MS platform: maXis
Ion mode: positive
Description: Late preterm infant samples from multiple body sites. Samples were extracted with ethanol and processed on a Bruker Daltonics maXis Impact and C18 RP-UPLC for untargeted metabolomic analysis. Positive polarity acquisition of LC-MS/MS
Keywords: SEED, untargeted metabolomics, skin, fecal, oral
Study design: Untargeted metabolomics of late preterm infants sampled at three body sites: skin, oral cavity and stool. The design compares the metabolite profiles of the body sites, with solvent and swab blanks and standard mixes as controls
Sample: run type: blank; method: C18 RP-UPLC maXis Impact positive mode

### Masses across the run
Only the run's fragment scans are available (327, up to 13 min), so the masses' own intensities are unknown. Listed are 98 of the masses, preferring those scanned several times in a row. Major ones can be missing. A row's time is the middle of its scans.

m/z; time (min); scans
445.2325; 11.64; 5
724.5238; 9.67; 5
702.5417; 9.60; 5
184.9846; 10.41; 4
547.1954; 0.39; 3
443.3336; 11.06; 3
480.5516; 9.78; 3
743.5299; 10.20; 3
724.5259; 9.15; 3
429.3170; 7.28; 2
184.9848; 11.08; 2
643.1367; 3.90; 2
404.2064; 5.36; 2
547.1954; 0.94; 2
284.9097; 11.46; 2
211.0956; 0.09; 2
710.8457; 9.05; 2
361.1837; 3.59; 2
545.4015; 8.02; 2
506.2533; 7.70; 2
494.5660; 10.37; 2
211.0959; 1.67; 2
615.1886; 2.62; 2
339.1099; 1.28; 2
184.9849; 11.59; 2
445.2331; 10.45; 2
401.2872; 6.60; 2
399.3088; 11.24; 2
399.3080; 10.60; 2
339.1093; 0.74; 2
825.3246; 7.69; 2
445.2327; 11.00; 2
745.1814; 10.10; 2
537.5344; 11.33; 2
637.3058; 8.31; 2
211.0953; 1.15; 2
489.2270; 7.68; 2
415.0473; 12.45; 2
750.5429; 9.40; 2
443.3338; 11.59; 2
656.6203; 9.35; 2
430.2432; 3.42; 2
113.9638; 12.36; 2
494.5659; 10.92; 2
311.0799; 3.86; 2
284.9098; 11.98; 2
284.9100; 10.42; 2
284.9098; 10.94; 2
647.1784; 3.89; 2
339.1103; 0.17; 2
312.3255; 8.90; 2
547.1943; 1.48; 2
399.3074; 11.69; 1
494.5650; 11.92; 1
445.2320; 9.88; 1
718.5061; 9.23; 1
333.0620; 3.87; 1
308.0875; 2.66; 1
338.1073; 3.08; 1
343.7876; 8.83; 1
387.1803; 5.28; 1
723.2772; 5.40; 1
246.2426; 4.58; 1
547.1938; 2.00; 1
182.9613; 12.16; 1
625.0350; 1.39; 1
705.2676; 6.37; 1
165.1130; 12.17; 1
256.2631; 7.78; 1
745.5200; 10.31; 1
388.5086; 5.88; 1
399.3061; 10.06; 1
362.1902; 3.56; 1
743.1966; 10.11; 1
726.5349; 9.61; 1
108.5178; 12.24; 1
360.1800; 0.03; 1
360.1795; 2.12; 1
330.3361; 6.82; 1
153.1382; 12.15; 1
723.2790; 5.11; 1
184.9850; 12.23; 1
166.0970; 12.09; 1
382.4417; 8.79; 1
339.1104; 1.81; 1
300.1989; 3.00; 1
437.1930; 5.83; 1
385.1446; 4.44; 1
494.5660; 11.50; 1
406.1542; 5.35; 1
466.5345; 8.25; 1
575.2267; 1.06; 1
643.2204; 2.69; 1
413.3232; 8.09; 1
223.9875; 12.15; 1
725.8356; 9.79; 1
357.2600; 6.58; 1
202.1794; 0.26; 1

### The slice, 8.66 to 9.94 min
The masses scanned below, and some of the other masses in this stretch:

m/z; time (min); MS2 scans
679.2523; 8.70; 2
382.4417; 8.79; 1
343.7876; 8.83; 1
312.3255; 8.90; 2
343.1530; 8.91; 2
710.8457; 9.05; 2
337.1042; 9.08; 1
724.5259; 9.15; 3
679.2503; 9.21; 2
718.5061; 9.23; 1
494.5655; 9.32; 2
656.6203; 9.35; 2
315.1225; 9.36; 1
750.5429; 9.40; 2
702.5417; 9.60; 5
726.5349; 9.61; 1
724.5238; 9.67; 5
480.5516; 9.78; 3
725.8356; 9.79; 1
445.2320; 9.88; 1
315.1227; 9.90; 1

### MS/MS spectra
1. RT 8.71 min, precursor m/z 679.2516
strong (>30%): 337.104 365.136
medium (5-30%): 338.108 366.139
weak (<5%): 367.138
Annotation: Tentative formulas, best first: C40H39O10+ 0.14.

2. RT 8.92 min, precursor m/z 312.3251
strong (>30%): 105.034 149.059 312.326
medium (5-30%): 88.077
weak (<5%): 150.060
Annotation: The ion is C20H42NO+. A better scan would help confirm this.

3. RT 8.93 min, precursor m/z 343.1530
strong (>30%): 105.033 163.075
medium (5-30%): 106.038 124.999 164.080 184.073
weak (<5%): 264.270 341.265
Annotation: [M+H]+ of C20H22O5; best candidate, uncertain: Di(propylene glycol) dibenzoate, CC(COCC(C)OC(=O)c1ccccc1)OC(=O)c1ccccc1.
Chance of each structure for C20H22O5 [M+H]+: Di(propylene glycol) dibenzoate, CC(COCC(C)OC(=O)c1ccccc1)OC(=O)c1ccccc1 (60%) | 2-(2-benzoyloxypropoxy)propyl benzoate, CC(COC(=O)c1ccccc1)OCC(C)OC(=O)c1ccccc1 (11%) | 3-(3-benzoyloxypropoxy)propyl benzoate, O=C(OCCCOCCCOC(=O)c1ccccc1)c1ccccc1 (10%) | 2-(1-benzoyloxypropan-2-yloxy)propyl benzoate, CC(COC(=O)c1ccccc1)OC(C)COC(=O)c1ccccc1 (9%) | something else (10%)
Fragment ions: 105.033 = C7H5O+ | 163.075 = C10H11O2+

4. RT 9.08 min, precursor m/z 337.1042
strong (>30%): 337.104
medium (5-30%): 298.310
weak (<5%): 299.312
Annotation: Tentative composition C18H18NaO5+. A better scan would help confirm this.

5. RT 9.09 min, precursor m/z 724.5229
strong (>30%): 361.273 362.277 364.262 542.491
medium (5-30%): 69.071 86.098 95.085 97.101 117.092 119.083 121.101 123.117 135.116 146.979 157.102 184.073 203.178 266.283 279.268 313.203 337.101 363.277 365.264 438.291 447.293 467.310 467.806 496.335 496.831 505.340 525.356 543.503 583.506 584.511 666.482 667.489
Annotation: The ion is C41H75NO7P+.
Fragment ions: 69.071 = C5H9+ | 86.098 = C5H12N+ | 95.085 = C7H11+ | 97.101 = C7H13+ | 117.092 = C6H13O2+ | 121.101 = C9H13+ | 123.117 = C9H15+ | 135.116 = C10H15+ | 157.102 = C12H13+ | 184.073 = C5H15NO4P+ | 203.178 = C15H23+ | 266.283 = C18H36N+ | 279.268 = C19H35O+ | 361.273 = C23H37O3+ | 467.310 = C23H48O7P+ | 583.506 = C39H67O3+ | 666.482 = C38H69NO6P+ (C3H6O lost)

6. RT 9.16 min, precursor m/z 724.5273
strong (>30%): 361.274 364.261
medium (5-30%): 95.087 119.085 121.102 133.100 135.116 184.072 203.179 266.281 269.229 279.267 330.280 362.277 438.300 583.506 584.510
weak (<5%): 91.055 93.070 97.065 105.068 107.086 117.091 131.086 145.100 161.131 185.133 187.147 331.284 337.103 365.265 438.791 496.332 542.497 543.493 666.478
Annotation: The ion is C41H75NO7P+. Class: Glycerophospholipids.
Fragment ions: 93.070 = C7H9+ | 95.087 = C7H11+ | 105.068 = C8H9+ | 107.086 = C8H11+ | 117.091 = C6H13O2+ | 119.085 = C9H11+ | 121.102 = C9H13+ | 131.086 = C10H11+ | 133.100 = C10H13+ | 135.116 = C10H15+ | 161.131 = C12H17+ | 184.072 = C5H15NO4P+ | 185.133 = C14H17+ | 187.147 = C14H19+ | 203.179 = C15H23+ | 269.229 = C20H29+ | 279.267 = C19H35O+ | 330.280 = C22H36NO+ | 361.274 = C23H37O3+ | 438.300 = C21H45NO6P+ | 542.497 = C36H64NO2+ | 583.506 = C39H67O3+

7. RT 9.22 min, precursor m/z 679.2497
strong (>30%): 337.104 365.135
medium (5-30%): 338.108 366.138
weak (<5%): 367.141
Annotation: Tentative formulas, best first: C29H43O18+ 0.12.

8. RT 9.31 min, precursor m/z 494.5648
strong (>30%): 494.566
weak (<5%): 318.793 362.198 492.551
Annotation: Tentative composition C34H72N+.

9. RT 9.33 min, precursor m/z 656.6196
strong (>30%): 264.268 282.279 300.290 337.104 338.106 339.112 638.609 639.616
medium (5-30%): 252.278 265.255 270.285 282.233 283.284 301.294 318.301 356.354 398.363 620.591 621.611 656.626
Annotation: Likely formula C40H81NO5 ([M+H]+, ion C40H82NO5+).
Fragment ions: 264.268 = C18H34N+ | 265.255 = C18H33O+ | 282.279 = C18H36NO+ | 300.290 = C18H38NO2+ | 318.301 = C18H40NO3+ | 356.354 = C22H46NO2+ | 398.363 = C24H48NO3+ | 638.609 = C40H80NO4+ (H2O lost) | 656.626 = precursor

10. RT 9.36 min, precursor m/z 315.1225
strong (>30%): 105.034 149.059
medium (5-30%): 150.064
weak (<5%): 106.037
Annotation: Likely Diethylene glycol dibenzoate, O=C(OCCOCCOC(=O)c1ccccc1)c1ccccc1 or a close isomer (C18H18O5, [M+H]+).
Chance of each structure for C18H18O5 [M+H]+: Diethylene glycol dibenzoate, O=C(OCCOCCOC(=O)c1ccccc1)c1ccccc1 (42%) | something else (58%)
Fragment ions: 105.034 = C7H5O+ | 149.059 = C9H9O2+

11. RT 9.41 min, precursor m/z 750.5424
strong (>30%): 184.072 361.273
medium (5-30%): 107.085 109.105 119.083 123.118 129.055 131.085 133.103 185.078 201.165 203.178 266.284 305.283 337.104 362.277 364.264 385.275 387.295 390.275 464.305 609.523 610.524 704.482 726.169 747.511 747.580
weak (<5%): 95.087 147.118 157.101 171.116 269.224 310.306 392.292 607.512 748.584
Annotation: The ion is C43H77NO7P+.
Fragment ions: 95.087 = C7H11+ | 107.085 = C8H11+ | 123.118 = C9H15+ | 129.055 = C6H9O3+ | 131.085 = C10H11+ | 133.103 = C10H13+ | 147.118 = C11H15+ | 157.101 = C12H13+ | 171.116 = C13H15+ | 184.072 = C5H15NO4P+ | 201.165 = C15H21+ | 203.178 = C15H23+ | 266.284 = C18H36N+ | 269.224 = C20H29+ | 305.283 = C21H37O+ | 361.273 = C23H37O3+ | 390.275 = C20H41NO4P+

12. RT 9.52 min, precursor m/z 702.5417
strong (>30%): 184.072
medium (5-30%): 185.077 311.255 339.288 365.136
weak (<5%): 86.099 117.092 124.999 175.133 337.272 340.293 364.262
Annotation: The ion is C39H77NO7P+.
Fragment ions: 184.072 = C5H15NO4P+ | 339.288 = C21H39O3+

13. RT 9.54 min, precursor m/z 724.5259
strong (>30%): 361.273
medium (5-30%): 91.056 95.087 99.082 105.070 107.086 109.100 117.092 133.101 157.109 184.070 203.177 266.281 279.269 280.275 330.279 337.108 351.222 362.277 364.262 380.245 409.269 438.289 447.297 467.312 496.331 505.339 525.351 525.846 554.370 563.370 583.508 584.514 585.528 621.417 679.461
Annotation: The ion is C39H76NNaO7P+. Class: Glycerophospholipids. Another ion of the same compound would help confirm this.
Fragment ions: 91.056 = C7H7+ | 95.087 = C7H11+ | 99.082 = C6H11O+ | 107.086 = C8H11+ | 117.092 = C6H13O2+ | 133.101 = C10H13+ | 409.269 = C20H42O6P+ | 467.312 = C23H48O7P+ | 505.339 = C28H51NaO4P+ | 583.508 = C37H68NaO3+ | 585.528 = C37H70NaO3+ | 679.461 = C37H69NaO7P+ (C2H7N lost)

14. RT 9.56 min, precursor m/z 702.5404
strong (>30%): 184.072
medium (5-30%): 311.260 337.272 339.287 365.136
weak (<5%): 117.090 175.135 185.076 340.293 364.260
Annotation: The ion is C39H77NO7P+.
Fragment ions: 184.072 = C5H15NO4P+ | 311.260 = C19H35O3+ | 337.272 = C21H37O3+ | 339.287 = C21H39O3+

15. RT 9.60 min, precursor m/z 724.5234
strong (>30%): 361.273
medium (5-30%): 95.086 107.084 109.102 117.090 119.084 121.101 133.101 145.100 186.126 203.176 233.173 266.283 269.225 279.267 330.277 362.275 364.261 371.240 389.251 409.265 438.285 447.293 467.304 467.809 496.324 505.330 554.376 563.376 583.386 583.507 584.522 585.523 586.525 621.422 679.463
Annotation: Tentative composition C41H75NO7P+. A better scan would help confirm this.
Fragment ions: 95.086 = C7H11+ | 109.102 = C8H13+ | 117.090 = C6H13O2+ | 119.084 = C9H11+ | 121.101 = C9H13+ | 133.101 = C10H13+ | 145.100 = C11H13+ | 233.173 = C12H25O4+ | 266.283 = C18H36N+ | 269.225 = C20H29+ | 279.267 = C19H35O+ | 330.277 = C22H36NO+ | 361.273 = C23H37O3+ | 447.293 = C23H44O6P+ | 505.330 = C26H50O7P+ | 583.507 = C39H67O3+ | 621.422 = C36H62O6P+

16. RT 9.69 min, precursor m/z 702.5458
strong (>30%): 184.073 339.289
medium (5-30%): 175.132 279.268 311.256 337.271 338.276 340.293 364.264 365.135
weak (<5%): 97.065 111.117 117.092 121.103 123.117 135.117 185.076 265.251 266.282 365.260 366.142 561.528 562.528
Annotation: The ion is C39H77NO7P+.
Fragment ions: 175.132 = C9H19O3+ | 184.073 = C5H15NO4P+ | 266.282 = C18H36N+ | 279.268 = C19H35O+ | 311.256 = C19H35O3+ | 337.271 = C21H37O3+ | 339.289 = C21H39O3+

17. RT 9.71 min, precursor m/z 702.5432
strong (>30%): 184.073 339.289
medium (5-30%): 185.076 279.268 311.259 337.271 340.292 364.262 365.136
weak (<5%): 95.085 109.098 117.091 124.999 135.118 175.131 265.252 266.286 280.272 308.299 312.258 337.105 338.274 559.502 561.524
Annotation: The ion is C39H77NO7P+.
Fragment ions: 184.073 = C5H15NO4P+ | 279.268 = C19H35O+ | 311.259 = C19H35O3+ | 337.271 = C21H37O3+ | 339.289 = C21H39O3+ | 561.524 = C37H69O3+

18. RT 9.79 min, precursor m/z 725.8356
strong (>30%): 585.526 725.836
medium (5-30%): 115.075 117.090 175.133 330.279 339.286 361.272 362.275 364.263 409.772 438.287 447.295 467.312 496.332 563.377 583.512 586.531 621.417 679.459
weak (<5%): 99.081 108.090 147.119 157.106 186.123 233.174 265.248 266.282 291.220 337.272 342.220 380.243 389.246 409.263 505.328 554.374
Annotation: Not annotated.

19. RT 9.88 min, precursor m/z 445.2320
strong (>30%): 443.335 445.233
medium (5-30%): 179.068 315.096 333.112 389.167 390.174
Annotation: Tentative composition C20H39NaO7P+. Some main peaks are unassigned, so the spectrum may be mixed.

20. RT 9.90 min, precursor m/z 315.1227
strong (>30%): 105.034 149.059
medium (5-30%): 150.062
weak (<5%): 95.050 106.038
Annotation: Likely Diethylene glycol dibenzoate, O=C(OCCOCCOC(=O)c1ccccc1)c1ccccc1 or a close isomer (C18H18O5, [M+H]+).
Chance of each structure for C18H18O5 [M+H]+: Diethylene glycol dibenzoate, O=C(OCCOCCOC(=O)c1ccccc1)c1ccccc1 (42%) | something else (58%)
Fragment ions: 105.034 = C7H5O+ | 149.059 = C9H9O2+

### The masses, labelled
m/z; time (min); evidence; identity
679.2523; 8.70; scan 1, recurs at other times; no label (perhaps background, or a peak's tail)
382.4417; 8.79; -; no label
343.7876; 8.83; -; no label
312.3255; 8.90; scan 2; probably C20H42NO+
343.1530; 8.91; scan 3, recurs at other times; tentatively Di(propylene glycol) dibenzoate, C20H22O5 [M+H]+, usually a lab contaminant (perhaps background, or a peak's tail)
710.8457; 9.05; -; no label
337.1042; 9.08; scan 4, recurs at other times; tentatively C18H18NaO5+ (perhaps background, or a peak's tail)
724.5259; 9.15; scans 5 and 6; C41H75NO7P+
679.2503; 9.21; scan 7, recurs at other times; no label (perhaps background, or a peak's tail)
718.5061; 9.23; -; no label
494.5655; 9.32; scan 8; tentatively C34H72N+
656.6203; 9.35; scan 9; probably C40H81NO5 [M+H]+
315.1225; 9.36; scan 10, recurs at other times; likely Diethylene glycol dibenzoate or an isomer, C18H18O5 [M+H]+, usually a lab contaminant (perhaps background, or a peak's tail)
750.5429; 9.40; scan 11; C43H77NO7P+
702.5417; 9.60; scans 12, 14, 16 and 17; C39H77NO7P+
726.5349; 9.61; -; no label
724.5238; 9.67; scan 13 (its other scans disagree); probably C39H76NNaO7P+
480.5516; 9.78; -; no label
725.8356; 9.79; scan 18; no label
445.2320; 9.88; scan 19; tentatively C20H39NaO7P+ (the spectrum may be mixed)
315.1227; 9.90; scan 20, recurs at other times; likely Diethylene glycol dibenzoate or an isomer, C18H18O5 [M+H]+, usually a lab contaminant (perhaps background, or a peak's tail)